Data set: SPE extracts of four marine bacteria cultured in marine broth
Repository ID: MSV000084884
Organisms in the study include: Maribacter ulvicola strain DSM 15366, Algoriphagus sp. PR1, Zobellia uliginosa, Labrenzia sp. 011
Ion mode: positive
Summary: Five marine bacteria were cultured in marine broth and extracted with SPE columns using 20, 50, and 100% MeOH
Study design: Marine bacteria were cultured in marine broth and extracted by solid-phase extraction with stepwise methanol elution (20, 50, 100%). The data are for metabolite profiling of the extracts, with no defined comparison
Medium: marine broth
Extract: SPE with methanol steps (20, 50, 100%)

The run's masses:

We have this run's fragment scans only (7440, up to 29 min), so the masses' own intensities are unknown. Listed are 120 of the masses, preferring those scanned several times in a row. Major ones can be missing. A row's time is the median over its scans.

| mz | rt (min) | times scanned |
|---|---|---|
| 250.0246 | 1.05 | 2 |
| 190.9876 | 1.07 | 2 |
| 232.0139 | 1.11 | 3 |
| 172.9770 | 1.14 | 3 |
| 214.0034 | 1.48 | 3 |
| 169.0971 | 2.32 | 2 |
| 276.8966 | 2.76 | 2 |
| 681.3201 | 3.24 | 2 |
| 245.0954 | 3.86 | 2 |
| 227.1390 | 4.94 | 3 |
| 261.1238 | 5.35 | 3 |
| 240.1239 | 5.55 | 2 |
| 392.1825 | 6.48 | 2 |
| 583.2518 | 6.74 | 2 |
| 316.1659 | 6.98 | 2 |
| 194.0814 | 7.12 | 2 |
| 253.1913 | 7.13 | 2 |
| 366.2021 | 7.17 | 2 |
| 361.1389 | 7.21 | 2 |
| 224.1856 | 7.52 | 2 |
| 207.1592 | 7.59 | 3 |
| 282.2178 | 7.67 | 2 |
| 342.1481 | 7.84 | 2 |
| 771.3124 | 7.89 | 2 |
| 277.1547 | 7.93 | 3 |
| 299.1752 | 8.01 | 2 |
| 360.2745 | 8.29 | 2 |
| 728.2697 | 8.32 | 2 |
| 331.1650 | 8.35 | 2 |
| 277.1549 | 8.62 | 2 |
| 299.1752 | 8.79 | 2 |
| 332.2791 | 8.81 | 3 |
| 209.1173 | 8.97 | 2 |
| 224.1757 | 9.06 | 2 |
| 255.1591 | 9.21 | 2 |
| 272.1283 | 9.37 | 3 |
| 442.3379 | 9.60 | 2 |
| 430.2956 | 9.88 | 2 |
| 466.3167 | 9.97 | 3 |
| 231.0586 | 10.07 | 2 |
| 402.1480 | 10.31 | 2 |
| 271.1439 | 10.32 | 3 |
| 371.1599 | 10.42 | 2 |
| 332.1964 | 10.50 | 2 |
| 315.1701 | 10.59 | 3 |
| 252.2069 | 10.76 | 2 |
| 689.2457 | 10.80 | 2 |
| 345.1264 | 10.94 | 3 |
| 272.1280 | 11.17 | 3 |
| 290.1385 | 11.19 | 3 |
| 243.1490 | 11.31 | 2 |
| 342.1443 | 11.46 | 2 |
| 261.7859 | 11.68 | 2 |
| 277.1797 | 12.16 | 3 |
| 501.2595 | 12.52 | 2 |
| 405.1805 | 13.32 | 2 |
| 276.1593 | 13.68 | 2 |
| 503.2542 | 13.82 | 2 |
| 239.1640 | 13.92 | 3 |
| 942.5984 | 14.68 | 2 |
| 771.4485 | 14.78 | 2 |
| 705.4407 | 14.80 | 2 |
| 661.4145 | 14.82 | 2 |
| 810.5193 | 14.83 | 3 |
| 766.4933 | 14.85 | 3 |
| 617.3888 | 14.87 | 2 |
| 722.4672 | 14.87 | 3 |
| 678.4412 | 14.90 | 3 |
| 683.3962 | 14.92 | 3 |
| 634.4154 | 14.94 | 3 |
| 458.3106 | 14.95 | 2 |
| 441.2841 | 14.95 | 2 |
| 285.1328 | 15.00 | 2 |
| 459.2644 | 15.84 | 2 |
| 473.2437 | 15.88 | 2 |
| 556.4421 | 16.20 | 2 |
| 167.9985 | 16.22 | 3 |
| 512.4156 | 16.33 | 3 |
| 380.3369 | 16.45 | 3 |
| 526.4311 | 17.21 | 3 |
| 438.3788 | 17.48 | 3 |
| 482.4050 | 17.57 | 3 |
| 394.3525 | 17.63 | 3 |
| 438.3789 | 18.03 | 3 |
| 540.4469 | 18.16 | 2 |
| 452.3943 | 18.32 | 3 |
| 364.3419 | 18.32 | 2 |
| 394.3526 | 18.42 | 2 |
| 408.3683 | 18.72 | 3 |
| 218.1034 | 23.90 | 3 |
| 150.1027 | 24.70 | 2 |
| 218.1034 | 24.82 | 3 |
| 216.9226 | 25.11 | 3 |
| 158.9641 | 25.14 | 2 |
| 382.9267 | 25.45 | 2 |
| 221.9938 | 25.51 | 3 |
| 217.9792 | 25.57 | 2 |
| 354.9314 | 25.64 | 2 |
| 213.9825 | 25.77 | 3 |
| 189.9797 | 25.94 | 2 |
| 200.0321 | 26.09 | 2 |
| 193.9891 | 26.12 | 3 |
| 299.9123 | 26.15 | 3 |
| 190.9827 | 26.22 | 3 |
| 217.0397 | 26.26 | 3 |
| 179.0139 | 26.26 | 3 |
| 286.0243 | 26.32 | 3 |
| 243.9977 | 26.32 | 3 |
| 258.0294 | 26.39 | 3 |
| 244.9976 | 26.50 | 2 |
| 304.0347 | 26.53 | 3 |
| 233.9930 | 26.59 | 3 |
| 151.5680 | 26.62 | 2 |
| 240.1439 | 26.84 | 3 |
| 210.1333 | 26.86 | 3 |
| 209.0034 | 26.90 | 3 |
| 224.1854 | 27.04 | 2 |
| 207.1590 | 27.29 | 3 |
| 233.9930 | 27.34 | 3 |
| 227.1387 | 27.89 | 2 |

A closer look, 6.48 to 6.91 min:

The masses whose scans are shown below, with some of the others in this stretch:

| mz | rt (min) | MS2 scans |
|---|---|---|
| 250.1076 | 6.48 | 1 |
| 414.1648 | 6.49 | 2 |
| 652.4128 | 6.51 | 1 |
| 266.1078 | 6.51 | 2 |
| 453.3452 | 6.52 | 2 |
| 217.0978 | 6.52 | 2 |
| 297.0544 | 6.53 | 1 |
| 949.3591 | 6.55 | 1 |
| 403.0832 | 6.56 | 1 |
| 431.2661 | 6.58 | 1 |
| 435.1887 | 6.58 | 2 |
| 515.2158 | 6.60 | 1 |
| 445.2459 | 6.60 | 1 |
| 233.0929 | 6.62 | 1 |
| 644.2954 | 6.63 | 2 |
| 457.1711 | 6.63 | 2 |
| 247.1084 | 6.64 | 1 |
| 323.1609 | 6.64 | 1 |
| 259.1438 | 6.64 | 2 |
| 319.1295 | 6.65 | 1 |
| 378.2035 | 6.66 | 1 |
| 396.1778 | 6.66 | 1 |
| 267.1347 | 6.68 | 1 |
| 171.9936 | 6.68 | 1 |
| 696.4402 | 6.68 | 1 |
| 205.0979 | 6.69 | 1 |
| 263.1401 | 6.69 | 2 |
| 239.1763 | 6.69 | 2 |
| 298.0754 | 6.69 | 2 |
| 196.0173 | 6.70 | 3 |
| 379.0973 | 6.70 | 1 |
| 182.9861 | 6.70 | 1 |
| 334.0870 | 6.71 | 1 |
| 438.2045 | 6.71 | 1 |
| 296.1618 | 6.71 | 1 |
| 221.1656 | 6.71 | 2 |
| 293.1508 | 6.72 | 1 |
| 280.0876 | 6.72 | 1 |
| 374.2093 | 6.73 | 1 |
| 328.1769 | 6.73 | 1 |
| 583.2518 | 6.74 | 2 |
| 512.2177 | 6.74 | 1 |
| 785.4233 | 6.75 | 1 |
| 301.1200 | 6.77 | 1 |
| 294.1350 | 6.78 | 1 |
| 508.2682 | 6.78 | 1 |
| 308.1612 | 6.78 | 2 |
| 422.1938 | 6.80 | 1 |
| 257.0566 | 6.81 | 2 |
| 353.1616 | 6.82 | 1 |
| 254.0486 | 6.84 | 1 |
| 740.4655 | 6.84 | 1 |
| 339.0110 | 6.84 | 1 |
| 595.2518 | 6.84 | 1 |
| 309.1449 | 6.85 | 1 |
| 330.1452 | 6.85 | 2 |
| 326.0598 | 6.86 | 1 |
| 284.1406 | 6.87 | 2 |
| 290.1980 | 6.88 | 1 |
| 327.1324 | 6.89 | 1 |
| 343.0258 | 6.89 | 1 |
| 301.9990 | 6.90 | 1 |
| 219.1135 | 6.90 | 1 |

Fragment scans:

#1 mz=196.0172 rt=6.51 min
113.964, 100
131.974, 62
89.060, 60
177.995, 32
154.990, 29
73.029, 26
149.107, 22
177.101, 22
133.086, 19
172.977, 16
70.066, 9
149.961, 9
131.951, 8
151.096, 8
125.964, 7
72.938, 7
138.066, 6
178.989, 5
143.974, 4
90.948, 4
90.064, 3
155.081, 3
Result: Likely iron adduct ion: FeC6H10N3O+. (p = 0.94)

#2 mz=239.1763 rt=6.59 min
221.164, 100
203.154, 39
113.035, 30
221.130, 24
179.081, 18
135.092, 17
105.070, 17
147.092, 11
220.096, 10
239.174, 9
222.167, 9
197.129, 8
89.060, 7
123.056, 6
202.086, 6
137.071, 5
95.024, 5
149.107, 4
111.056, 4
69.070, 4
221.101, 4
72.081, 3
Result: Tentative composition C13H23N2O2+. (p = 0.64).
Peaks:
239.174 = C13H23N2O2+ (precursor)
221.164 = C13H21N2O+ (loss of H2O)
203.154 = C13H19N2+ (loss of 2 H2O)
197.129 = C10H17N2O2+ (loss of C3H6)
149.107 = C9H13N2+ (loss of C4H10O2)
137.071 = C7H9N2O+
135.092 = C8H11N2+
123.056 = C6H7N2O+
113.035 = C4H5N2O2+
111.056 = C5H7N2O+
105.070 = C8H9+
95.024 = C4H3N2O+
69.070 = C5H9+

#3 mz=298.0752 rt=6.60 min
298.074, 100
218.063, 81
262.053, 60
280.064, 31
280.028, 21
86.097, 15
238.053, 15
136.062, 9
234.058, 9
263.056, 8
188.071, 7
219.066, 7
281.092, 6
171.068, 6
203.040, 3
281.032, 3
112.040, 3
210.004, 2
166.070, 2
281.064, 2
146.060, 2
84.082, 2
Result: Tentative composition C13H16NO5S+. (p = 0.69).
Peaks:
298.074 = C13H16NO5S+ (precursor)
280.064 = C13H14NO4S+ (loss of H2O)
262.053 = C13H12NO3S+ (loss of 2 H2O)
238.053 = C11H12NO3S+ (loss of C2H4O2)
234.058 = C12H12NO2S+ (loss of CH2O2 + H2O)
218.063 = C12H12NOS+ (loss of CH4O4)
188.071 = C11H10NO2+
86.097 = C5H12N+

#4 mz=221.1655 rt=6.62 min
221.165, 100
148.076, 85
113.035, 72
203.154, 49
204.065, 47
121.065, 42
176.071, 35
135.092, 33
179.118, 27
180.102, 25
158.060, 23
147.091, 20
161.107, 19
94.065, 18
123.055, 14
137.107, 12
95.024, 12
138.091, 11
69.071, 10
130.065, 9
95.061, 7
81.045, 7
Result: Tentative composition C13H21N2O+. This scan alone may not settle the call. (p = 0.78).
Peaks:
221.165 = C13H21N2O+ (precursor)
203.154 = C13H19N2+ (loss of H2O)
179.118 = C10H15N2O+ (loss of C3H6)
161.107 = C10H13N2+ (loss of C3H8O)
148.076 = C9H10NO+ (loss of C4H11N)
147.091 = C9H11N2+ (loss of C4H10O)
138.091 = C8H12NO+ (loss of C5H9N)
137.107 = C8H13N2+ (loss of C5H8O)
135.092 = C8H11N2+ (loss of C5H10O)
123.055 = C6H7N2O+ (loss of C7H14)
121.065 = C8H9O+
95.061 = C5H7N2+
95.024 = C4H3N2O+
94.065 = C6H8N+
81.045 = C4H5N2+
69.071 = C5H9+

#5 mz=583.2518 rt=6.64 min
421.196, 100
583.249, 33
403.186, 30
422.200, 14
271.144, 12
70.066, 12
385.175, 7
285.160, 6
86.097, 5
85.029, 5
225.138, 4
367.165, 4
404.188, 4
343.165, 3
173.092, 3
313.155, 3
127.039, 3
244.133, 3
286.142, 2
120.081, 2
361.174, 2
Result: Losses from the precursor: C6H10O5 to 421.196. Small ions: 86.097 C5H12N+, 85.029 C4H5O2+, 70.066 C4H8N+. Ranked ion formulas (unconfirmed): C27H39N2O12+, score 0.10. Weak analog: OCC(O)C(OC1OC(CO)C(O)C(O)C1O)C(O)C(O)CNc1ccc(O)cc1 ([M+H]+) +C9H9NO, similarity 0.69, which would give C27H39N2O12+.

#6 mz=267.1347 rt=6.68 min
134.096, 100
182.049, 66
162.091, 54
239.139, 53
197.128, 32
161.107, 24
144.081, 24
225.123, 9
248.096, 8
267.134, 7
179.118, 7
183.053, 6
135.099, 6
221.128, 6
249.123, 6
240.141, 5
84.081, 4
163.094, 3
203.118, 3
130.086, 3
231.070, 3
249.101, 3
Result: C13H19N2O4+; most likely C13H18N2O4 as [M+H]+. No structure assigned. (p = 0.88). Class: Carboxylic acids and derivatives.
Peaks:
267.134 = C13H19N2O4+ (precursor)
249.123 = C13H17N2O3+ (loss of H2O)
239.139 = C12H19N2O3+ (loss of CO)
225.123 = C11H17N2O3+ (loss of C2H2O)
221.128 = C12H17N2O2+ (loss of CH2O2)
197.128 = C10H17N2O2+ (loss of C3H2O2)
179.118 = C10H15N2O+ (loss of C3H4O3)
162.091 = C10H12NO+
161.107 = C10H13N2+
144.081 = C10H10N+
134.096 = C9H12N+
84.081 = C5H10N+
Ranked candidates for C13H18N2O4 [M+H]+:
CC(=O)NC(CCCCn1cccc1C=O)C(=O)O (in silico) 19%
something else 81%

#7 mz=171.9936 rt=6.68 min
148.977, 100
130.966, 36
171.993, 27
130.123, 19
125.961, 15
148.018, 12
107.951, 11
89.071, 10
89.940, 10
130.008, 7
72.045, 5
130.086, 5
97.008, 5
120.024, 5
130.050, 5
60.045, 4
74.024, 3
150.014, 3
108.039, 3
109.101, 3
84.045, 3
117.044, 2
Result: Reads as inorganic or metal-containing ion. (p = 0.80)

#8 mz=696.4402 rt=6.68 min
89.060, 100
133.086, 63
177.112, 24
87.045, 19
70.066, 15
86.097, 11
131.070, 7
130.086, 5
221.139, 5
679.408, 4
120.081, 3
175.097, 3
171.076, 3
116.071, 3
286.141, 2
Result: [M+NH4]+ of C30H62O16, probably HO-PEG15-OH, OCCOCCOCCOCCOCCOCCOCCOCCOCCOCCOCCOCCOCCOCCOCCO. (p = 0.87). Class: Organooxygen compounds.
Peaks:
221.139 = C10H21O5+
177.112 = C8H17O4+
133.086 = C6H13O3+
131.070 = C6H11O3+
89.060 = C4H9O2+
87.045 = C4H7O2+
Ranked candidates for C30H62O16 [M+NH4]+:
HO-PEG15-OH, OCCOCCOCCOCCOCCOCCOCCOCCOCCOCCOCCOCCOCCOCCOCCO 87%
something else 13%

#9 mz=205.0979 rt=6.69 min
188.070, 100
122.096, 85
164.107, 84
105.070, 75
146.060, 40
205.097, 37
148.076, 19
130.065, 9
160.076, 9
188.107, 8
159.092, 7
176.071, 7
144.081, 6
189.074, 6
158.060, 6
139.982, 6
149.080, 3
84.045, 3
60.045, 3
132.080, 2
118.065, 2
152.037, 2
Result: Composition C11H13N2O2+; not identified further. (p = 1.00). Class: Indoles and derivatives.
Peaks:
205.097 = C11H13N2O2+ (precursor)
188.070 = C11H10NO2+ (loss of NH3)
176.071 = C10H10NO2+ (loss of CH3N)
160.076 = C10H10NO+ (loss of CH3NO)
159.092 = C10H11N2+ (loss of CH2O2)
158.060 = C10H8NO+ (loss of CH5NO)
148.076 = C9H10NO+ (loss of C2H3NO)
146.060 = C9H8NO+ (loss of C2H5NO)
144.081 = C10H10N+ (loss of CH3NO2)
130.065 = C9H8N+ (loss of C2H5NO2)
122.096 = C8H12N+ (loss of C3HNO2)
105.070 = C8H9+

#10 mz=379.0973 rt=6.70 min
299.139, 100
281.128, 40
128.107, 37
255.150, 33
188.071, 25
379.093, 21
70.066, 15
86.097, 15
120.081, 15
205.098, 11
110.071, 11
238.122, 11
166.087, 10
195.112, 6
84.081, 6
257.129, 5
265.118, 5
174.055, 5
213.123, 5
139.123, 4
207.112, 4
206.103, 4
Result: Small ions: 128.107 C7H14NO+, 120.081 C8H10N+, 110.071 C5H8N3+, 86.097 C5H12N+, 84.081 C5H10N+, 70.066 C4H8N+. Ranked ion formulas (unconfirmed): C17H19N2O6S+, score 0.10.

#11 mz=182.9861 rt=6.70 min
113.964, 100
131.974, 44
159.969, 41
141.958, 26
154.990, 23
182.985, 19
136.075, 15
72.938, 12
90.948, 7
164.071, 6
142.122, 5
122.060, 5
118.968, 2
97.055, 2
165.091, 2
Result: Reads as inorganic or metal-containing ion. (p = 0.80)

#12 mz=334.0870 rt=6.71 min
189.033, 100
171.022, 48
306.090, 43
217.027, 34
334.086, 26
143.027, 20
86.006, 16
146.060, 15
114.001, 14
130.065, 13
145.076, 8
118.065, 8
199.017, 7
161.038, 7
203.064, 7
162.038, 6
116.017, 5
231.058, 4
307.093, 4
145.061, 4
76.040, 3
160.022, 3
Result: C15H16N3O4S+; most likely C15H15N3O4S as [M+H]+. No structure assigned. (p = 0.88). Class: Carboxylic acids and derivatives.
Peaks:
334.086 = C15H16N3O4S+ (precursor)
306.090 = C14H16N3O3S+ (loss of CO)
231.058 = C12H11N2OS+
217.027 = C7H9N2O4S+
203.064 = C11H11N2S+
199.017 = C7H7N2O3S+
162.038 = C9H8NS+
146.060 = C9H8NO+
145.076 = C9H9N2+
143.027 = C5H7N2OS+
130.065 = C9H8N+
118.065 = C8H8N+
116.017 = C4H6NOS+
114.001 = C4H4NOS+
86.006 = C3H4NS+
Ranked candidates for C15H15N3O4S [M+H]+:
O=C(O)CNC(=O)C1CSC(c2c[nH]c3ccccc23)C(=O)N1 (in silico) 15%
O=CN1C(C(=O)NCC(=O)O)CSC1c1c[nH]c2ccccc12 (in silico) 3%
something else 82%

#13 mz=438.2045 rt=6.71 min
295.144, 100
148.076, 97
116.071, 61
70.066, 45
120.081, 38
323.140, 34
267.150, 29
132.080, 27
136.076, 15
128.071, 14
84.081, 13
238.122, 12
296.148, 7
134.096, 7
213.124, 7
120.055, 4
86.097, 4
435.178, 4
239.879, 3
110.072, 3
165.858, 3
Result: Small ions: 136.076 C8H10NO+, 134.096 C9H12N+, 132.080 C9H10N+, 128.071 C6H10NO2+, 120.081 C8H10N+, 116.071 C5H10NO2+, 84.081 C5H10N+, 70.066 C4H8N+.

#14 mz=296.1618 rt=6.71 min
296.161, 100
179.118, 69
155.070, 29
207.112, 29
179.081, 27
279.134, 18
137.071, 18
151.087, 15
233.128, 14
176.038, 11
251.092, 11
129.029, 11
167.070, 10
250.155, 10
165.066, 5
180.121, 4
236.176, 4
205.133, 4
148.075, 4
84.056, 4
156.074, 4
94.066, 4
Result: Ranked ion formulas (unconfirmed): C14H22N3O4+, score 0.79. If right, neutral C14H21N3O4, [M+H]+. Under C14H22N3O4+: fragments: 279.134 C14H19N2O4+, 250.155 C13H20N3O2+, 233.128 C13H17N2O2+, 207.112 C11H15N2O2+, 205.133 C12H17N2O+, 179.118 C10H15N2O+, 179.081 C9H11N2O2+, 167.070 C9H11O3+, 165.066 C8H9N2O2+, 155.070 C8H11O3+, 151.087 C8H11N2O+, 148.075 C9H10NO+, 137.071 C7H9N2O+, 129.029 C4H5N2O3+, 94.066 C6H8N+, 84.056 C3H6N3+.

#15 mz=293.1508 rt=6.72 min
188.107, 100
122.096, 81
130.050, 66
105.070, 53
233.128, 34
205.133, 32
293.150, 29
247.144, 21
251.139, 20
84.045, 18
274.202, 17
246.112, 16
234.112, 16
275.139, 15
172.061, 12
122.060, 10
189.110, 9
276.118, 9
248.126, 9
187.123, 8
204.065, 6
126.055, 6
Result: Composition C15H21N2O4+; not identified further. (p = 1.00).
Peaks:
293.150 = C15H21N2O4+ (precursor)
275.139 = C15H19N2O3+ (loss of H2O)
251.139 = C13H19N2O3+ (loss of C2H2O)
247.144 = C14H19N2O2+ (loss of CH2O2)
246.112 = C14H16NO3+ (loss of CH5NO)
234.112 = C13H16NO3+ (loss of C2H5NO)
233.128 = C13H17N2O2+ (loss of C2H4O2)
205.133 = C12H17N2O+ (loss of C3H4O3)
204.065 = C11H10NO3+ (loss of C4H11NO)
188.107 = C12H14NO+
187.123 = C12H15N2+
172.061 = C7H10NO4+
130.050 = C5H8NO3+
126.055 = C6H8NO2+
122.096 = C8H12N+
122.060 = C7H8NO+
105.070 = C8H9+
84.045 = C4H6NO+

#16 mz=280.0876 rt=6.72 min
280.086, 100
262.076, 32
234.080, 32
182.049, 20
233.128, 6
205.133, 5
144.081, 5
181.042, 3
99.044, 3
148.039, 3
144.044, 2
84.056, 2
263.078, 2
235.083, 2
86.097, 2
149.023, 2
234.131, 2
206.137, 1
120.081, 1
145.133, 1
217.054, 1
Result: C11H14N5O2S+; most likely C11H13N5O2S as [M+H]+. No structure assigned. (p = 0.95).
Peaks:
280.086 = C11H14N5O2S+ (precursor)
262.076 = C11H12N5OS+ (loss of H2O)
234.080 = C10H12N5S+ (loss of CH2O2)
182.049 = C6H8N5S+ (loss of C5H6O2)
148.039 = C8H6NO2+
144.044 = C9H6NO+
99.044 = C5H7O2+
84.056 = C3H6N3+
Ranked candidates for C11H13N5O2S [M+H]+:
CSc1nc(NCC=C(C)C(=O)O)c2[nH]cnc2n1 (in silico) 22%
something else 78%

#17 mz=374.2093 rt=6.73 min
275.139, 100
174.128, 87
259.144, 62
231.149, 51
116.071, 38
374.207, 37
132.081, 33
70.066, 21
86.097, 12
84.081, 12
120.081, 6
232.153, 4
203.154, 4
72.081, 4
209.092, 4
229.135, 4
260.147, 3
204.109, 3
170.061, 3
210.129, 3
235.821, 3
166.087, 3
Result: Small ions: 174.128 C12H16N+, 132.081 C9H10N+, 120.081 C8H10N+, 116.071 C5H10NO2+, 86.097 C5H12N+, 84.081 C5H10N+, 70.066 C4H8N+.

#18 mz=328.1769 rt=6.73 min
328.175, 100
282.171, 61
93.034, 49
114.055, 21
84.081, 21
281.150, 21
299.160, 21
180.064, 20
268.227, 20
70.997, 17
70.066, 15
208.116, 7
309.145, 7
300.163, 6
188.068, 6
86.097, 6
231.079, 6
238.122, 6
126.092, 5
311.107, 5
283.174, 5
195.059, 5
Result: Losses from the precursor: CH2O2 to 282.171. Ranked ion formulas (unconfirmed): C16H26NO6+, score 0.52. If right, neutral C16H25NO6, [M+H]+. Under C16H26NO6+: assigned ions: 282.171 C15H24NO4+, 238.122 C16H16NO+, 126.092 C7H12NO+, 114.055 C5H8NO2+, 93.034 C6H5O+, 86.097 C5H12N+, 84.081 C5H10N+, 70.066 C4H8N+.

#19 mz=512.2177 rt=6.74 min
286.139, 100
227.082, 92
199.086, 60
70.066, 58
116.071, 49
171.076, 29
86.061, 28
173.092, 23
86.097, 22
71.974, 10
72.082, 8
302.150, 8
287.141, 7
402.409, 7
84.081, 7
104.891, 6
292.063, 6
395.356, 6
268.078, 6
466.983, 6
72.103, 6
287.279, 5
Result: Small ions: 173.092 C7H13N2O3+, 171.076 C7H11N2O3+, 116.071 C5H10NO2+, 86.097 C5H12N+, 86.061 C4H8NO+, 84.081 C5H10N+, 72.082 C4H10N+, 70.066 C4H8N+.

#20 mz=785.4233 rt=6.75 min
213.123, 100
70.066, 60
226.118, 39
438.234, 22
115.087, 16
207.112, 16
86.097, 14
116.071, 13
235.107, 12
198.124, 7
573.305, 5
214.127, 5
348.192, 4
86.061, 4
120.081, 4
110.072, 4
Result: Small ions: 116.071 C5H10NO2+, 115.087 C5H11N2O+, 86.097 C5H12N+, 70.066 C4H8N+.

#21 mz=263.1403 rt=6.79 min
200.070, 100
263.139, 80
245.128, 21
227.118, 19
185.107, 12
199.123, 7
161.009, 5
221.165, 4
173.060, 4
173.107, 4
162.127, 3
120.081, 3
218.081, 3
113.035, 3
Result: Tentative composition C14H19N2O3+. (p = 0.68).
Peaks:
263.139 = C14H19N2O3+ (precursor)
245.128 = C14H17N2O2+ (loss of H2O)
227.118 = C14H15N2O+ (loss of 2 H2O)
200.070 = C12H10NO2+
199.123 = C13H15N2+ (loss of CH2O2 + H2O)
185.107 = C12H13N2+ (loss of C2H6O3)
173.107 = C11H13N2+ (loss of C3H6O3)
173.060 = C11H9O2+ (loss of C3H10N2O)

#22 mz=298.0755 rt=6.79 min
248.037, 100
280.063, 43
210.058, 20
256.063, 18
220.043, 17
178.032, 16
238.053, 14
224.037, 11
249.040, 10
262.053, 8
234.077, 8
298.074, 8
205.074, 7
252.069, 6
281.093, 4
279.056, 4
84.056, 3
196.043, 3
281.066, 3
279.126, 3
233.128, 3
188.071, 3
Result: Ranked ion formulas (unconfirmed): C13H16NO5S+, score 0.44.

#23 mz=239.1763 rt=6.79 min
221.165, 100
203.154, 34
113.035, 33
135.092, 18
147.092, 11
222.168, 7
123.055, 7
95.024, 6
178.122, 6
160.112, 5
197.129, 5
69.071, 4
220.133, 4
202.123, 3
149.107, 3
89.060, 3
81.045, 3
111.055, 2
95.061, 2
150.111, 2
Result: Tentative composition C13H23N2O2+. (p = 0.64).
Peaks:
221.165 = C13H21N2O+ (loss of H2O)
203.154 = C13H19N2+ (loss of 2 H2O)
197.129 = C10H17N2O2+ (loss of C3H6)
178.122 = C11H16NO+ (loss of C2H7NO)
160.112 = C11H14N+
135.092 = C8H11N2+
123.055 = C6H7N2O+
113.035 = C4H5N2O2+
95.024 = C4H3N2O+
69.071 = C5H9+

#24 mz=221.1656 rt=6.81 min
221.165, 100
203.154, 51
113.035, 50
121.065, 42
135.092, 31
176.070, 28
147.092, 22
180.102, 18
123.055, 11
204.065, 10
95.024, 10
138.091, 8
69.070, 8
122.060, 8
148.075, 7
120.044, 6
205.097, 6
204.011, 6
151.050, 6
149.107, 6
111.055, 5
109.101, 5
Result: C13H21N2O+; most likely C13H20N2O as [M+H]+. No structure assigned. (p = 0.72).
Peaks:
221.165 = C13H21N2O+ (precursor)
203.154 = C13H19N2+ (loss of H2O)
149.107 = C9H13N2+ (loss of C4H8O)
148.075 = C9H10NO+ (loss of C4H11N)
147.092 = C9H11N2+ (loss of C4H10O)
138.091 = C8H12NO+ (loss of C5H9N)
135.092 = C8H11N2+ (loss of C5H10O)
123.055 = C6H7N2O+ (loss of C7H14)
122.060 = C7H8NO+ (loss of C6H13N)
121.065 = C8H9O+
120.044 = C7H6NO+
111.055 = C5H7N2O+
109.101 = C8H13+
95.024 = C4H3N2O+
69.070 = C5H9+

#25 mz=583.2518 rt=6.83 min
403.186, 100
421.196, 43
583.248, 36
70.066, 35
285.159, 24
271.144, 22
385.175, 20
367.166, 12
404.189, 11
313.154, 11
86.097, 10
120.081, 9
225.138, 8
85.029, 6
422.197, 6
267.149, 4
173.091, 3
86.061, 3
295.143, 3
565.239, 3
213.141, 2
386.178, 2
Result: Losses from the precursor: C6H12O6 to 403.186. Small ions: 120.081 C8H10N+, 86.097 C5H12N+, 85.029 C4H5O2+, 70.066 C4H8N+. Ranked ion formulas (unconfirmed): C27H39N2O12+, score 0.18.

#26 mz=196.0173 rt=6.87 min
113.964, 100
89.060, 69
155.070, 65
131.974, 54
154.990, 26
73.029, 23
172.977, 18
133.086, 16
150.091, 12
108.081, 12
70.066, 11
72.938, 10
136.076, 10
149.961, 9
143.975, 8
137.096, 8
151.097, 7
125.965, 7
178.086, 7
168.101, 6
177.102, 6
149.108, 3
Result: Likely iron adduct ion: FeC6H10N3O+. (p = 0.94)

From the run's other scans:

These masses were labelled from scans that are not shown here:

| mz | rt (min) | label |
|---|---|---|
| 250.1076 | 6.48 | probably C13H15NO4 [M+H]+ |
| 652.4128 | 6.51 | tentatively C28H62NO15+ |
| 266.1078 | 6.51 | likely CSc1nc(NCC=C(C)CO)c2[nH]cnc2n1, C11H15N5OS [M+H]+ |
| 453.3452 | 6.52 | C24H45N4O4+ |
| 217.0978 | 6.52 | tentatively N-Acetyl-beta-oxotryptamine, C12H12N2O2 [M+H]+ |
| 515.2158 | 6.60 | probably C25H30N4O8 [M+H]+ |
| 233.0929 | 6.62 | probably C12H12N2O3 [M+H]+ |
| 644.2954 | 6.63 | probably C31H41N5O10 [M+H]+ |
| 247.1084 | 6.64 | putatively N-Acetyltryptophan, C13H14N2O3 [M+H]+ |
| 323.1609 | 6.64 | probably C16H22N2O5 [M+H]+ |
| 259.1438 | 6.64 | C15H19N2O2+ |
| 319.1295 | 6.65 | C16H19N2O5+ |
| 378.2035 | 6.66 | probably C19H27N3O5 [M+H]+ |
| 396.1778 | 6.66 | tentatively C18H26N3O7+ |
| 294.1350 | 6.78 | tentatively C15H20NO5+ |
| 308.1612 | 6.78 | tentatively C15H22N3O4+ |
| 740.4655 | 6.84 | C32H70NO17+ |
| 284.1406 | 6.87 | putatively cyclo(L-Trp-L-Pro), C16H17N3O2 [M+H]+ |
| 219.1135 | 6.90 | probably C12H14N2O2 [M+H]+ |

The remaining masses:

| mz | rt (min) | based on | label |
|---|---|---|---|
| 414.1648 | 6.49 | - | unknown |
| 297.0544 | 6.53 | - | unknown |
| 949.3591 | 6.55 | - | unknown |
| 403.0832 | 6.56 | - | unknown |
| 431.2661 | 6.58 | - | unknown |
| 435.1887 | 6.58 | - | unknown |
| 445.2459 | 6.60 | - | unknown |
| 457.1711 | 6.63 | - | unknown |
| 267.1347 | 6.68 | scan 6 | probably C13H18N2O4 [M+H]+ |
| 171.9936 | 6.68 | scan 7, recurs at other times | probably an inorganic or metal-containing ion (perhaps background, or a peak's tail) |
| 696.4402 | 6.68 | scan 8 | likely HO-PEG15-OH, C30H62O16 [M+NH4]+, usually a lab contaminant |
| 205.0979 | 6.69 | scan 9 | C11H13N2O2+ |
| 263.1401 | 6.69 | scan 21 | tentatively C14H19N2O3+ |
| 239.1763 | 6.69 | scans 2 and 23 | tentatively C13H23N2O2+ |
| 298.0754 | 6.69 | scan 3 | tentatively C13H16NO5S+ |
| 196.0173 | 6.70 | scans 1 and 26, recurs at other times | probably an iron adduct ion (perhaps background, or a peak's tail) |
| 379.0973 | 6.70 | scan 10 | unknown |
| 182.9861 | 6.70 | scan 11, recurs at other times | probably an inorganic or metal-containing ion (perhaps background, or a peak's tail) |
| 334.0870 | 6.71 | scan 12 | probably C15H15N3O4S [M+H]+ |
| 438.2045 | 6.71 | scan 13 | unknown |
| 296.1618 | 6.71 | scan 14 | unknown |
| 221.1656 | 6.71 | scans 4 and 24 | probably C13H20N2O [M+H]+ |
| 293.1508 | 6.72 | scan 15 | C15H21N2O4+ |
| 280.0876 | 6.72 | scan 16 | probably C11H13N5O2S [M+H]+ |
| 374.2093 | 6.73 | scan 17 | unknown |
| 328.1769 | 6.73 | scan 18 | unknown |
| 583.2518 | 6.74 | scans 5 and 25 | unknown |
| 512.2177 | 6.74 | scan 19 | unknown |
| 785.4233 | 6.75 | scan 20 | unknown |
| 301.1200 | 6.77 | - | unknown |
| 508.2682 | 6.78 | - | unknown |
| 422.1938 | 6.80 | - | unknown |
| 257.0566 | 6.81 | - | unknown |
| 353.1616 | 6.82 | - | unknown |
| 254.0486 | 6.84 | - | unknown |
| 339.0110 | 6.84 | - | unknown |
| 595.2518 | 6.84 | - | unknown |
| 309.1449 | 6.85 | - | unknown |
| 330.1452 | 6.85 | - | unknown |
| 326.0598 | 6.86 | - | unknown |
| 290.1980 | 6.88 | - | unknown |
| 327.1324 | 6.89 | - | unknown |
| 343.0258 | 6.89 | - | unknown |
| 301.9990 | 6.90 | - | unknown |